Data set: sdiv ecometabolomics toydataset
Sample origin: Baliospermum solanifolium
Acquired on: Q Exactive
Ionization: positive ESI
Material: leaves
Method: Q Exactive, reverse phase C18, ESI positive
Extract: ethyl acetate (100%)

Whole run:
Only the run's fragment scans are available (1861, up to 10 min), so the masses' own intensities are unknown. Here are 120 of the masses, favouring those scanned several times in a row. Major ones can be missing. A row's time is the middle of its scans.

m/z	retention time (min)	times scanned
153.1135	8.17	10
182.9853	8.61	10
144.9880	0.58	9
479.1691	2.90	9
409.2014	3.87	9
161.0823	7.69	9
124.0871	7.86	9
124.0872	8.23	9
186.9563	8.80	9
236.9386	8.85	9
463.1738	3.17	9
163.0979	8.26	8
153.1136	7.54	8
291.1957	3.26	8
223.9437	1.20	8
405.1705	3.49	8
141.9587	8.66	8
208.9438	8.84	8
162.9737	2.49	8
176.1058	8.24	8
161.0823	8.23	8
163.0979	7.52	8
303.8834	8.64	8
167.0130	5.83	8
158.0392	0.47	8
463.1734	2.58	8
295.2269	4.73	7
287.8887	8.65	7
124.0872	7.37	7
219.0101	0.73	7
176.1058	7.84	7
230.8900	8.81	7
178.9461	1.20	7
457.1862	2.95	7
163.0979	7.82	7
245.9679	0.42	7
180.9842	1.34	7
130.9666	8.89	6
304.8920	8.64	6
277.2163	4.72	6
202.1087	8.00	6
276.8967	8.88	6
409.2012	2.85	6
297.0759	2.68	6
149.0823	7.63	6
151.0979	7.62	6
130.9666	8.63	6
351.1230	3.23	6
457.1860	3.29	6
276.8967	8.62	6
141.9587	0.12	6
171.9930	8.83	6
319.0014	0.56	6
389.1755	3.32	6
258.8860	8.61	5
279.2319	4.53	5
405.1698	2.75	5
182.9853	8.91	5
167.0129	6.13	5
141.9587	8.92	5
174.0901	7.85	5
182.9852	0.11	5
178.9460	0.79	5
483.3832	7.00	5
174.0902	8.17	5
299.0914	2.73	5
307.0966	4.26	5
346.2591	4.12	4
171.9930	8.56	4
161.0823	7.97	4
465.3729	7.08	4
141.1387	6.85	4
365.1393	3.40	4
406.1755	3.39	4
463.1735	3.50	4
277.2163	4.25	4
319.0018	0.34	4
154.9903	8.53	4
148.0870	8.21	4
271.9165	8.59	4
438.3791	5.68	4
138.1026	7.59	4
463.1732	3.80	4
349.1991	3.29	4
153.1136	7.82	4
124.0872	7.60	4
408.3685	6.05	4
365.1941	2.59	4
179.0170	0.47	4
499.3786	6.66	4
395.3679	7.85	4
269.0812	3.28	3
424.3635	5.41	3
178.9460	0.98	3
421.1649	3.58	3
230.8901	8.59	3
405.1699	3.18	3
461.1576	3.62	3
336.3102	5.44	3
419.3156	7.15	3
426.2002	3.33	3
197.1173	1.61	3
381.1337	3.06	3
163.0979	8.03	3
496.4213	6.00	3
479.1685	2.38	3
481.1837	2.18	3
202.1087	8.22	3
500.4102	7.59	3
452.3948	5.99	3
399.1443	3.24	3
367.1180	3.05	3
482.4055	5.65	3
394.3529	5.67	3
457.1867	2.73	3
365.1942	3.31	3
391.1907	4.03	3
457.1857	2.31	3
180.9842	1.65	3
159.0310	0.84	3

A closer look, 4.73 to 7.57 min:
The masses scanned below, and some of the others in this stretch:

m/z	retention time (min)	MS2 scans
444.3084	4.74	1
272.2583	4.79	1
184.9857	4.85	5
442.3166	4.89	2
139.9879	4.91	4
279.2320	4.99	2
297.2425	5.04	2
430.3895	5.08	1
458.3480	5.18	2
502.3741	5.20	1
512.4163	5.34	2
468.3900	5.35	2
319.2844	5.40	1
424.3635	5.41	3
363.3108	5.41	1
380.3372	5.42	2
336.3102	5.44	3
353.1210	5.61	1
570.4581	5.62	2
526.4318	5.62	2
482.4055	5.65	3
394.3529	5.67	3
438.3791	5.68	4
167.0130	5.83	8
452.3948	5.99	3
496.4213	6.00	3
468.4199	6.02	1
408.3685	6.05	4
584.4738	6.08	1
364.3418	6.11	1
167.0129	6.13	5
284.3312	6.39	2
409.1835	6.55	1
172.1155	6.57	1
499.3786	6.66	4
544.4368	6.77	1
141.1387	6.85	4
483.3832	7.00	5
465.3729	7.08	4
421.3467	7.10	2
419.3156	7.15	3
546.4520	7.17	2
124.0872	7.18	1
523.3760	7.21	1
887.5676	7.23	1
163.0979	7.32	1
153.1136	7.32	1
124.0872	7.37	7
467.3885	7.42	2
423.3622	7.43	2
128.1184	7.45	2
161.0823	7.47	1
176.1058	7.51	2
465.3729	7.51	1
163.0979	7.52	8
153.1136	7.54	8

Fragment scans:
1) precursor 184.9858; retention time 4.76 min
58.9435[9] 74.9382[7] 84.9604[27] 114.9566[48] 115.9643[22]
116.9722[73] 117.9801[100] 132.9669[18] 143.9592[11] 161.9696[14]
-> Reads as inorganic or metal-containing ion. Confidence 0.80.

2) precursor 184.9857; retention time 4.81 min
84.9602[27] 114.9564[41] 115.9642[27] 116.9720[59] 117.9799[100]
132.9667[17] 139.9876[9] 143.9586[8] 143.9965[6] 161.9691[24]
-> Reads as inorganic or metal-containing ion. Confidence 0.80.

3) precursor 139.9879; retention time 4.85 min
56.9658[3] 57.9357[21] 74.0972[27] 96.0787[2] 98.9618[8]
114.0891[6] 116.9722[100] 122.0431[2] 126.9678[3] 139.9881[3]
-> Reads as inorganic or metal-containing ion. This scan alone may not settle the call. Confidence 0.78.

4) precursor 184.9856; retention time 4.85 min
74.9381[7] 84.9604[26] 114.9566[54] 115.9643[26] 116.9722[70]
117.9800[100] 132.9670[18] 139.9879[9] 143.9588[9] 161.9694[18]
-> Reads as inorganic or metal-containing ion. Confidence 0.80.

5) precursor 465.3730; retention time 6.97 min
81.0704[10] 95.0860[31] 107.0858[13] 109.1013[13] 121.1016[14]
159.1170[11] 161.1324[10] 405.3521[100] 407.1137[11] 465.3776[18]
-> Composition C32H49O2+; not identified further. Confidence 0.98.
Peaks: m/z 81.0704 C6H9+ | m/z 95.0860 C7H11+ | m/z 107.0858 C8H11+ | m/z 109.1013 C8H13+ | m/z 121.1016 C9H13+ | m/z 159.1170 C12H15+ | m/z 161.1324 C12H17+ | m/z 405.3521 C30H45+ (loss of C2H4O2) | m/z 465.3776 precursor

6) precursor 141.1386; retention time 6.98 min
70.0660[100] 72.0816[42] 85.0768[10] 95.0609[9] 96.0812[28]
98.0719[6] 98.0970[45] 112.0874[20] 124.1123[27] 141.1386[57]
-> Composition C8H17N2+; not identified further. Confidence 0.99.
Peaks: m/z 70.0660 C4H8N+ (loss of C4H9N) | m/z 72.0816 C4H10N+ (loss of C4H7N) | m/z 85.0768 C4H9N2+ (loss of C4H8) | m/z 96.0812 C6H10N+ (loss of C2H7N) | m/z 98.0970 C6H12N+ (loss of C2H5N) | m/z 124.1123 C8H14N+ (loss of NH3) | m/z 141.1386 precursor

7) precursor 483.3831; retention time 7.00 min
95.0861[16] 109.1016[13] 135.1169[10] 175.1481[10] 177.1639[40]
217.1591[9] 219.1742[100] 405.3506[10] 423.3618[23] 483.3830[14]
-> Likely formula C32H50O3 ([M+H]+, ion C32H51O3+). Confidence 0.94.
Peaks: m/z 95.0861 C7H11+ | m/z 109.1016 C8H13+ | m/z 135.1169 C10H15+ | m/z 175.1481 C13H19+ | m/z 177.1639 C13H21+ | m/z 217.1591 C15H21O+ | m/z 219.1742 C15H23O+ | m/z 483.3830 precursor

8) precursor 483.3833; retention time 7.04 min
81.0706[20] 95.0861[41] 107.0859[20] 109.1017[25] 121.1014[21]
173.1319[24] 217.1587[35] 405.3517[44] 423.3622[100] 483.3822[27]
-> Likely formula C32H50O3 ([M+H]+, ion C32H51O3+). Confidence 0.76.
Peaks: m/z 81.0706 C6H9+ | m/z 95.0861 C7H11+ | m/z 107.0859 C8H11+ | m/z 109.1017 C8H13+ | m/z 121.1014 C9H13+ | m/z 217.1587 C15H21O+ | m/z 405.3517 C30H45+ (loss of C2H6O3) | m/z 423.3622 C30H47O+ (loss of C2H4O2) | m/z 483.3822 precursor

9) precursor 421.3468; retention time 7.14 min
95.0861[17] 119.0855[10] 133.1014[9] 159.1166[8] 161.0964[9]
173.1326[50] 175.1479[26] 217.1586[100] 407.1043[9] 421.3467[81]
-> Composition C30H45O+; not identified further. Confidence 0.98.
Peaks: m/z 95.0861 C7H11+ | m/z 119.0855 C9H11+ | m/z 133.1014 C10H13+ | m/z 159.1166 C12H15+ | m/z 161.0964 C11H13O+ | m/z 173.1326 C13H17+ | m/z 175.1479 C13H19+ | m/z 217.1586 C15H21O+ | m/z 421.3467 precursor

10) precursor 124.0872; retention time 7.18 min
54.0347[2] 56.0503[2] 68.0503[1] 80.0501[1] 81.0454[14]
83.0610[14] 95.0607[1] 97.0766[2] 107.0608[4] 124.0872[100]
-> Composition C6H10N3+; not identified further. Confidence 1.00.
Peaks: m/z 54.0347 C3H4N+ (loss of C3H6N2) | m/z 56.0503 C3H6N+ (loss of C3H4N2) | m/z 68.0503 C4H6N+ (loss of C2H4N2) | m/z 80.0501 C5H6N+ (loss of CH4N2) | m/z 81.0454 C4H5N2+ (loss of C2H5N) | m/z 83.0610 C4H7N2+ (loss of C2H3N) | m/z 95.0607 C5H7N2+ (loss of CH3N) | m/z 97.0766 C5H9N2+ (loss of HCN) | m/z 107.0608 C6H7N2+ (loss of NH3) | m/z 124.0872 precursor

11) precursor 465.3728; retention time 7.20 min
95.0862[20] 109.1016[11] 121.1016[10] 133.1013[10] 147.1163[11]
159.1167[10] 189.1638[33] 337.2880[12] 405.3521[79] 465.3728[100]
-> This mass peaks at the same time as that of scan 7, and the two masses fit one molecule, C32H50O3, as [M+H]+ there and [M+H-H2O]+ here. That would make the ion C32H49O2+.
Peaks: m/z 95.0862 C7H11+ | m/z 109.1016 C8H13+ | m/z 121.1016 C9H13+ | m/z 133.1013 C10H13+ | m/z 159.1167 C12H15+ | m/z 189.1638 C14H21+ | m/z 405.3521 C30H45+ (loss of C2H4O2) | m/z 465.3728 precursor

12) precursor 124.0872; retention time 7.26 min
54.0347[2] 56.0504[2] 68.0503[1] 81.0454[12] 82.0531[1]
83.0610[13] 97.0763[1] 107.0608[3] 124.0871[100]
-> Composition C6H10N3+; not identified further. Confidence 1.00.
Peaks: m/z 54.0347 C3H4N+ (loss of C3H6N2) | m/z 56.0504 C3H6N+ (loss of C3H4N2) | m/z 68.0503 C4H6N+ (loss of C2H4N2) | m/z 81.0454 C4H5N2+ (loss of C2H5N) | m/z 83.0610 C4H7N2+ (loss of C2H3N) | m/z 97.0763 C5H9N2+ (loss of HCN) | m/z 107.0608 C6H7N2+ (loss of NH3) | m/z 124.0871 precursor

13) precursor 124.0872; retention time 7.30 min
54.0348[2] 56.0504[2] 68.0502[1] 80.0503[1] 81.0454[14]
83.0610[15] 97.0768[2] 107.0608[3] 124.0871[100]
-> Composition C6H10N3+; not identified further. Confidence 1.00.
Peaks: m/z 54.0348 C3H4N+ (loss of C3H6N2) | m/z 56.0504 C3H6N+ (loss of C3H4N2) | m/z 68.0502 C4H6N+ (loss of C2H4N2) | m/z 80.0503 C5H6N+ (loss of CH4N2) | m/z 81.0454 C4H5N2+ (loss of C2H5N) | m/z 83.0610 C4H7N2+ (loss of C2H3N) | m/z 97.0768 C5H9N2+ (loss of HCN) | m/z 107.0608 C6H7N2+ (loss of NH3) | m/z 124.0871 precursor

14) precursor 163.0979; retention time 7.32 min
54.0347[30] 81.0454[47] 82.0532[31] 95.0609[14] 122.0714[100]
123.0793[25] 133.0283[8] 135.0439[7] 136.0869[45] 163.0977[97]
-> Composition C8H11N4+; not identified further. Confidence 1.00.
Peaks: m/z 54.0347 C3H4N+ | m/z 81.0454 C4H5N2+ (loss of C4H6N2) | m/z 95.0609 C5H7N2+ (loss of C3H4N2) | m/z 122.0714 C6H8N3+ (loss of C2H3N) | m/z 123.0793 C6H9N3+• | m/z 136.0869 C7H10N3+ (loss of HCN) | m/z 163.0977 precursor

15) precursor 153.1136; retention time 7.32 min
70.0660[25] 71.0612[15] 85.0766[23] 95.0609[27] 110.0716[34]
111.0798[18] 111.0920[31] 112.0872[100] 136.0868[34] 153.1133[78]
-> Composition C7H13N4+; not identified further. Confidence 1.00.
Peaks: m/z 70.0660 C4H8N+ (loss of C3H5N3) | m/z 71.0612 C3H7N2+ (loss of C4H6N2) | m/z 85.0766 C4H9N2+ (loss of C3H4N2) | m/z 95.0609 C5H7N2+ (loss of C2H6N2) | m/z 110.0716 C5H8N3+ (loss of C2H5N) | m/z 111.0920 C6H11N2+ (loss of CH2N2) | m/z 112.0872 C5H10N3+ (loss of C2H3N) | m/z 136.0868 C7H10N3+ (loss of NH3) | m/z 153.1133 precursor

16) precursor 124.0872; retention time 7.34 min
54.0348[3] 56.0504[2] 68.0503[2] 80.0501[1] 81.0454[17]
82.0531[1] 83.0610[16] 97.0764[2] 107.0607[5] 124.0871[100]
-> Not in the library, but it fragments like 5-methylcytosine (Cc1c[nH]c(=O)nc1N) offset by -1.9793 = +CH2 -O. Formula C6H9N3, [M+H]+. The formula is firmer than the structure.
Peaks: m/z 54.0348 C3H4N+ (loss of C3H6N2) | m/z 56.0504 C3H6N+ (loss of C3H4N2) | m/z 80.0501 C5H6N+ (loss of CH4N2) | m/z 81.0454 C4H5N2+ (loss of C2H5N) | m/z 83.0610 C4H7N2+ (loss of C2H3N) | m/z 107.0607 C6H7N2+ (loss of NH3) | m/z 124.0871 precursor

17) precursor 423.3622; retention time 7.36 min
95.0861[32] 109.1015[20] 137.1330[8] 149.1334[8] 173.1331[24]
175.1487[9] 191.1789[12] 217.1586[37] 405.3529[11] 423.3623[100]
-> Composition C30H47O+; not identified further. Confidence 0.98.
Peaks: m/z 95.0861 C7H11+ | m/z 109.1015 C8H13+ | m/z 137.1330 C10H17+ | m/z 149.1334 C11H17+ | m/z 173.1331 C13H17+ | m/z 175.1487 C13H19+ | m/z 217.1586 C15H21O+ | m/z 405.3529 C30H45+ (loss of H2O) | m/z 423.3623 precursor

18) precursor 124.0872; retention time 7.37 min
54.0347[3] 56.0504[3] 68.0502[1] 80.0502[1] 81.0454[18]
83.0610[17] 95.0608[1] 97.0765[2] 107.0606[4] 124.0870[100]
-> Composition C6H10N3+; not identified further. Confidence 1.00.
Peaks: m/z 54.0347 C3H4N+ (loss of C3H6N2) | m/z 56.0504 C3H6N+ (loss of C3H4N2) | m/z 68.0502 C4H6N+ (loss of C2H4N2) | m/z 80.0502 C5H6N+ (loss of CH4N2) | m/z 81.0454 C4H5N2+ (loss of C2H5N) | m/z 83.0610 C4H7N2+ (loss of C2H3N) | m/z 95.0608 C5H7N2+ (loss of CH3N) | m/z 97.0765 C5H9N2+ (loss of HCN) | m/z 107.0606 C6H7N2+ (loss of NH3) | m/z 124.0870 precursor

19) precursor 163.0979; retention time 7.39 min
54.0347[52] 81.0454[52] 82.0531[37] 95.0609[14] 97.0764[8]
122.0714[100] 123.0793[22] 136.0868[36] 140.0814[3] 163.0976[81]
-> Composition C8H11N4+; not identified further. Confidence 1.00.
Peaks: m/z 54.0347 C3H4N+ | m/z 81.0454 C4H5N2+ (loss of C4H6N2) | m/z 95.0609 C5H7N2+ (loss of C3H4N2) | m/z 97.0764 C5H9N2+ (loss of C3H2N2) | m/z 122.0714 C6H8N3+ (loss of C2H3N) | m/z 123.0793 C6H9N3+• | m/z 136.0868 C7H10N3+ (loss of HCN) | m/z 163.0976 precursor

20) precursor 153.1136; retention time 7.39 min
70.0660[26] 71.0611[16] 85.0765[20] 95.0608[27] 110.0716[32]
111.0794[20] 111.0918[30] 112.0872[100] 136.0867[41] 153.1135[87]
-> Composition C7H13N4+; not identified further. Confidence 1.00.
Peaks: m/z 70.0660 C4H8N+ (loss of C3H5N3) | m/z 71.0611 C3H7N2+ (loss of C4H6N2) | m/z 85.0765 C4H9N2+ (loss of C3H4N2) | m/z 95.0608 C5H7N2+ (loss of C2H6N2) | m/z 110.0716 C5H8N3+ (loss of C2H5N) | m/z 111.0918 C6H11N2+ (loss of CH2N2) | m/z 112.0872 C5H10N3+ (loss of C2H3N) | m/z 136.0867 C7H10N3+ (loss of NH3) | m/z 153.1135 precursor

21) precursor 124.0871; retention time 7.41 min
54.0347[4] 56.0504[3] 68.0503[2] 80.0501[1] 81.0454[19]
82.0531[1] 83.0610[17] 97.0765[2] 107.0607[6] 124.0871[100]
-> Composition C6H10N3+; not identified further. Confidence 1.00.
Peaks: m/z 54.0347 C3H4N+ (loss of C3H6N2) | m/z 56.0504 C3H6N+ (loss of C3H4N2) | m/z 68.0503 C4H6N+ (loss of C2H4N2) | m/z 80.0501 C5H6N+ (loss of CH4N2) | m/z 81.0454 C4H5N2+ (loss of C2H5N) | m/z 83.0610 C4H7N2+ (loss of C2H3N) | m/z 97.0765 C5H9N2+ (loss of HCN) | m/z 107.0607 C6H7N2+ (loss of NH3) | m/z 124.0871 precursor

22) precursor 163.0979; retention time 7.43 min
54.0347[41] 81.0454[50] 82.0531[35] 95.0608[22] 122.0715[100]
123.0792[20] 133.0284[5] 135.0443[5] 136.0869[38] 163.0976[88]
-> Composition C8H11N4+; not identified further. Confidence 1.00.
Peaks: m/z 54.0347 C3H4N+ | m/z 81.0454 C4H5N2+ (loss of C4H6N2) | m/z 95.0608 C5H7N2+ (loss of C3H4N2) | m/z 122.0715 C6H8N3+ (loss of C2H3N) | m/z 123.0792 C6H9N3+• | m/z 136.0869 C7H10N3+ (loss of HCN) | m/z 163.0976 precursor

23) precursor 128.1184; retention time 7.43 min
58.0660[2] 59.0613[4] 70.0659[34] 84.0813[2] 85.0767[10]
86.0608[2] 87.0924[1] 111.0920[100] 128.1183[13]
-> Composition C6H14N3+; not identified further. Confidence 1.00.
Peaks: m/z 70.0659 C4H8N+ (loss of C2H6N2) | m/z 85.0767 C4H9N2+ (loss of C2H5N) | m/z 111.0920 C6H11N2+ (loss of NH3) | m/z 128.1183 precursor
Chance of each structure for C6H13N3 [M+H]+: (2-methyl-1,4,5,6-tetrahydropyrimidin-6-yl)methanamine, CC1=NCCC(CN)N1 (13%) | 3-(3-aminopropylamino)propanenitrile, N#CCCNCCCN (6%) | none of these (81%)

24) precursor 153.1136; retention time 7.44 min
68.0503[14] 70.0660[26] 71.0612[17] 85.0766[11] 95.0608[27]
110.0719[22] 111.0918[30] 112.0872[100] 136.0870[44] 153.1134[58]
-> Composition C7H13N4+; not identified further. Confidence 1.00.
Peaks: m/z 68.0503 C4H6N+ (loss of C3H7N3) | m/z 70.0660 C4H8N+ (loss of C3H5N3) | m/z 71.0612 C3H7N2+ (loss of C4H6N2) | m/z 85.0766 C4H9N2+ (loss of C3H4N2) | m/z 95.0608 C5H7N2+ (loss of C2H6N2) | m/z 110.0719 C5H8N3+ (loss of C2H5N) | m/z 111.0918 C6H11N2+ (loss of CH2N2) | m/z 112.0872 C5H10N3+ (loss of C2H3N) | m/z 136.0870 C7H10N3+ (loss of NH3) | m/z 153.1134 precursor

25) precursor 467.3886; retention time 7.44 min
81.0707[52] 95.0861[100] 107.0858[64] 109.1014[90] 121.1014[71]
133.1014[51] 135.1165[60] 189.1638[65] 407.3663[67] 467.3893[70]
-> Composition C32H51O2+; not identified further. Confidence 1.00.
Peaks: m/z 81.0707 C6H9+ | m/z 95.0861 C7H11+ | m/z 107.0858 C8H11+ | m/z 109.1014 C8H13+ | m/z 121.1014 C9H13+ | m/z 133.1014 C10H13+ | m/z 135.1165 C10H15+ | m/z 189.1638 C14H21+ | m/z 467.3893 precursor

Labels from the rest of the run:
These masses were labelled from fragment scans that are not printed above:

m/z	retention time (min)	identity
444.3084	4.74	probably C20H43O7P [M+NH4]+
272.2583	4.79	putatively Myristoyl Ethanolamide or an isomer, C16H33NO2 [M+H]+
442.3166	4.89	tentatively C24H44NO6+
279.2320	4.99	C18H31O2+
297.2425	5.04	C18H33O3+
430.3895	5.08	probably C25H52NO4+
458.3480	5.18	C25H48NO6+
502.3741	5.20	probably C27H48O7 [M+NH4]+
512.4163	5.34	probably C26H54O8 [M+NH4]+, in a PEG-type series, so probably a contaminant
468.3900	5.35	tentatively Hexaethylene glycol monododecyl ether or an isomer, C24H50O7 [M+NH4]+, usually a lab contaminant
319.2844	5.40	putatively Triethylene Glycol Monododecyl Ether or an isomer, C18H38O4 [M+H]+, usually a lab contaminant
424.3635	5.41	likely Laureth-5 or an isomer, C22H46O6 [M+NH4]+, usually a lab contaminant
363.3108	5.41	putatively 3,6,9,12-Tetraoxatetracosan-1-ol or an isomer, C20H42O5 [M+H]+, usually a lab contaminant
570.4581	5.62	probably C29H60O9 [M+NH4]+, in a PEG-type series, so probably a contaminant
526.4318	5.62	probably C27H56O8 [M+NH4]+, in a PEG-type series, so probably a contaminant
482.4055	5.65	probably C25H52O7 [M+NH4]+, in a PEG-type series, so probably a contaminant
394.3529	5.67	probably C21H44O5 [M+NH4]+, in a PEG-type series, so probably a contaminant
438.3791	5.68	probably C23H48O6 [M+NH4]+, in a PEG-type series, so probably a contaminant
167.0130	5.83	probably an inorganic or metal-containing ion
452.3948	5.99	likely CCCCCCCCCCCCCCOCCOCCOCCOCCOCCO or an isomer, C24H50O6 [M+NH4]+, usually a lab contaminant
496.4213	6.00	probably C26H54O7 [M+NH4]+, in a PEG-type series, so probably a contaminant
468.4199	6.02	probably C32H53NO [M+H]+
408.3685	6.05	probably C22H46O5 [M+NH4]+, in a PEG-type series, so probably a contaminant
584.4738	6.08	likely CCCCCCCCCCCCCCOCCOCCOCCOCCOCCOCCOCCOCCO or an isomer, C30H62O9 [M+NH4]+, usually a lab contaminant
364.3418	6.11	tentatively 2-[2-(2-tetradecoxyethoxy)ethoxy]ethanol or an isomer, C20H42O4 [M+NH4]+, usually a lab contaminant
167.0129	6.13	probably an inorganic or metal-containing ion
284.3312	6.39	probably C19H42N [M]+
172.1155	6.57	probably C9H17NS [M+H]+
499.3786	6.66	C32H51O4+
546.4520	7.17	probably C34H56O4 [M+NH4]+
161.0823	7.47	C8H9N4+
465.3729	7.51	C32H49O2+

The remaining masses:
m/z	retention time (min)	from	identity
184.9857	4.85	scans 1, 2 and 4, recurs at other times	probably an inorganic or metal-containing ion (perhaps background, or a peak's tail)
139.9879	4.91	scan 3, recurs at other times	probably an inorganic or metal-containing ion (perhaps background, or a peak's tail)
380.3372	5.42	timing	probably [M+NH4]+ of the molecule that gives 363.3108 (putatively 3,6,9,12-Tetraoxatetracosan-1-ol or an isomer), usually a lab contaminant
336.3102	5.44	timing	probably [M+NH4]+ of the molecule that gives 319.2844 (putatively Triethylene Glycol Monododecyl Ether or an isomer), usually a lab contaminant
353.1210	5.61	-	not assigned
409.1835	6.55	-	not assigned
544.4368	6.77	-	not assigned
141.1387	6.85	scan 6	C8H17N2+
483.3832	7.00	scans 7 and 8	probably C32H50O3 [M+H]+
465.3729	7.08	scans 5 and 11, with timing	probably [M+H-H2O]+ of the molecule that gives 483.3832 (C32H50O3)
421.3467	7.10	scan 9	C30H45O+
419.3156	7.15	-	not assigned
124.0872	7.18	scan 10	C6H10N3+
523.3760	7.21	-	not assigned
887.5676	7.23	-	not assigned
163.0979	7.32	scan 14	C8H11N4+
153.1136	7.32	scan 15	C7H13N4+
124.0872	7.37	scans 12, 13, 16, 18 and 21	probably C6H9N3 [M+H]+
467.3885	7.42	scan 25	C32H51O2+
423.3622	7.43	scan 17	C30H47O+
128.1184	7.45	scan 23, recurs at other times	C6H14N3+ (perhaps background, or a peak's tail)
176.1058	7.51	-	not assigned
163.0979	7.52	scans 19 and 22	C8H11N4+
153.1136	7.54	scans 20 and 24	C7H13N4+

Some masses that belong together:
- At 5.40 min, 2 masses probably come from one molecule, putatively Triethylene Glycol Monododecyl Ether or an isomer (C18H38O4), usually a lab contaminant: 319.2844 [M+H]+ and 336.3102 [M+NH4]+.
- At 5.41 min, 2 masses probably come from one molecule, putatively 3,6,9,12-Tetraoxatetracosan-1-ol or an isomer (C20H42O5), usually a lab contaminant: 363.3108 [M+H]+ and 380.3372 [M+NH4]+.
- At 7.00 min, 2 masses probably come from one molecule, C32H50O3: 483.3832 [M+H]+ and 465.3729 [M+H-H2O]+.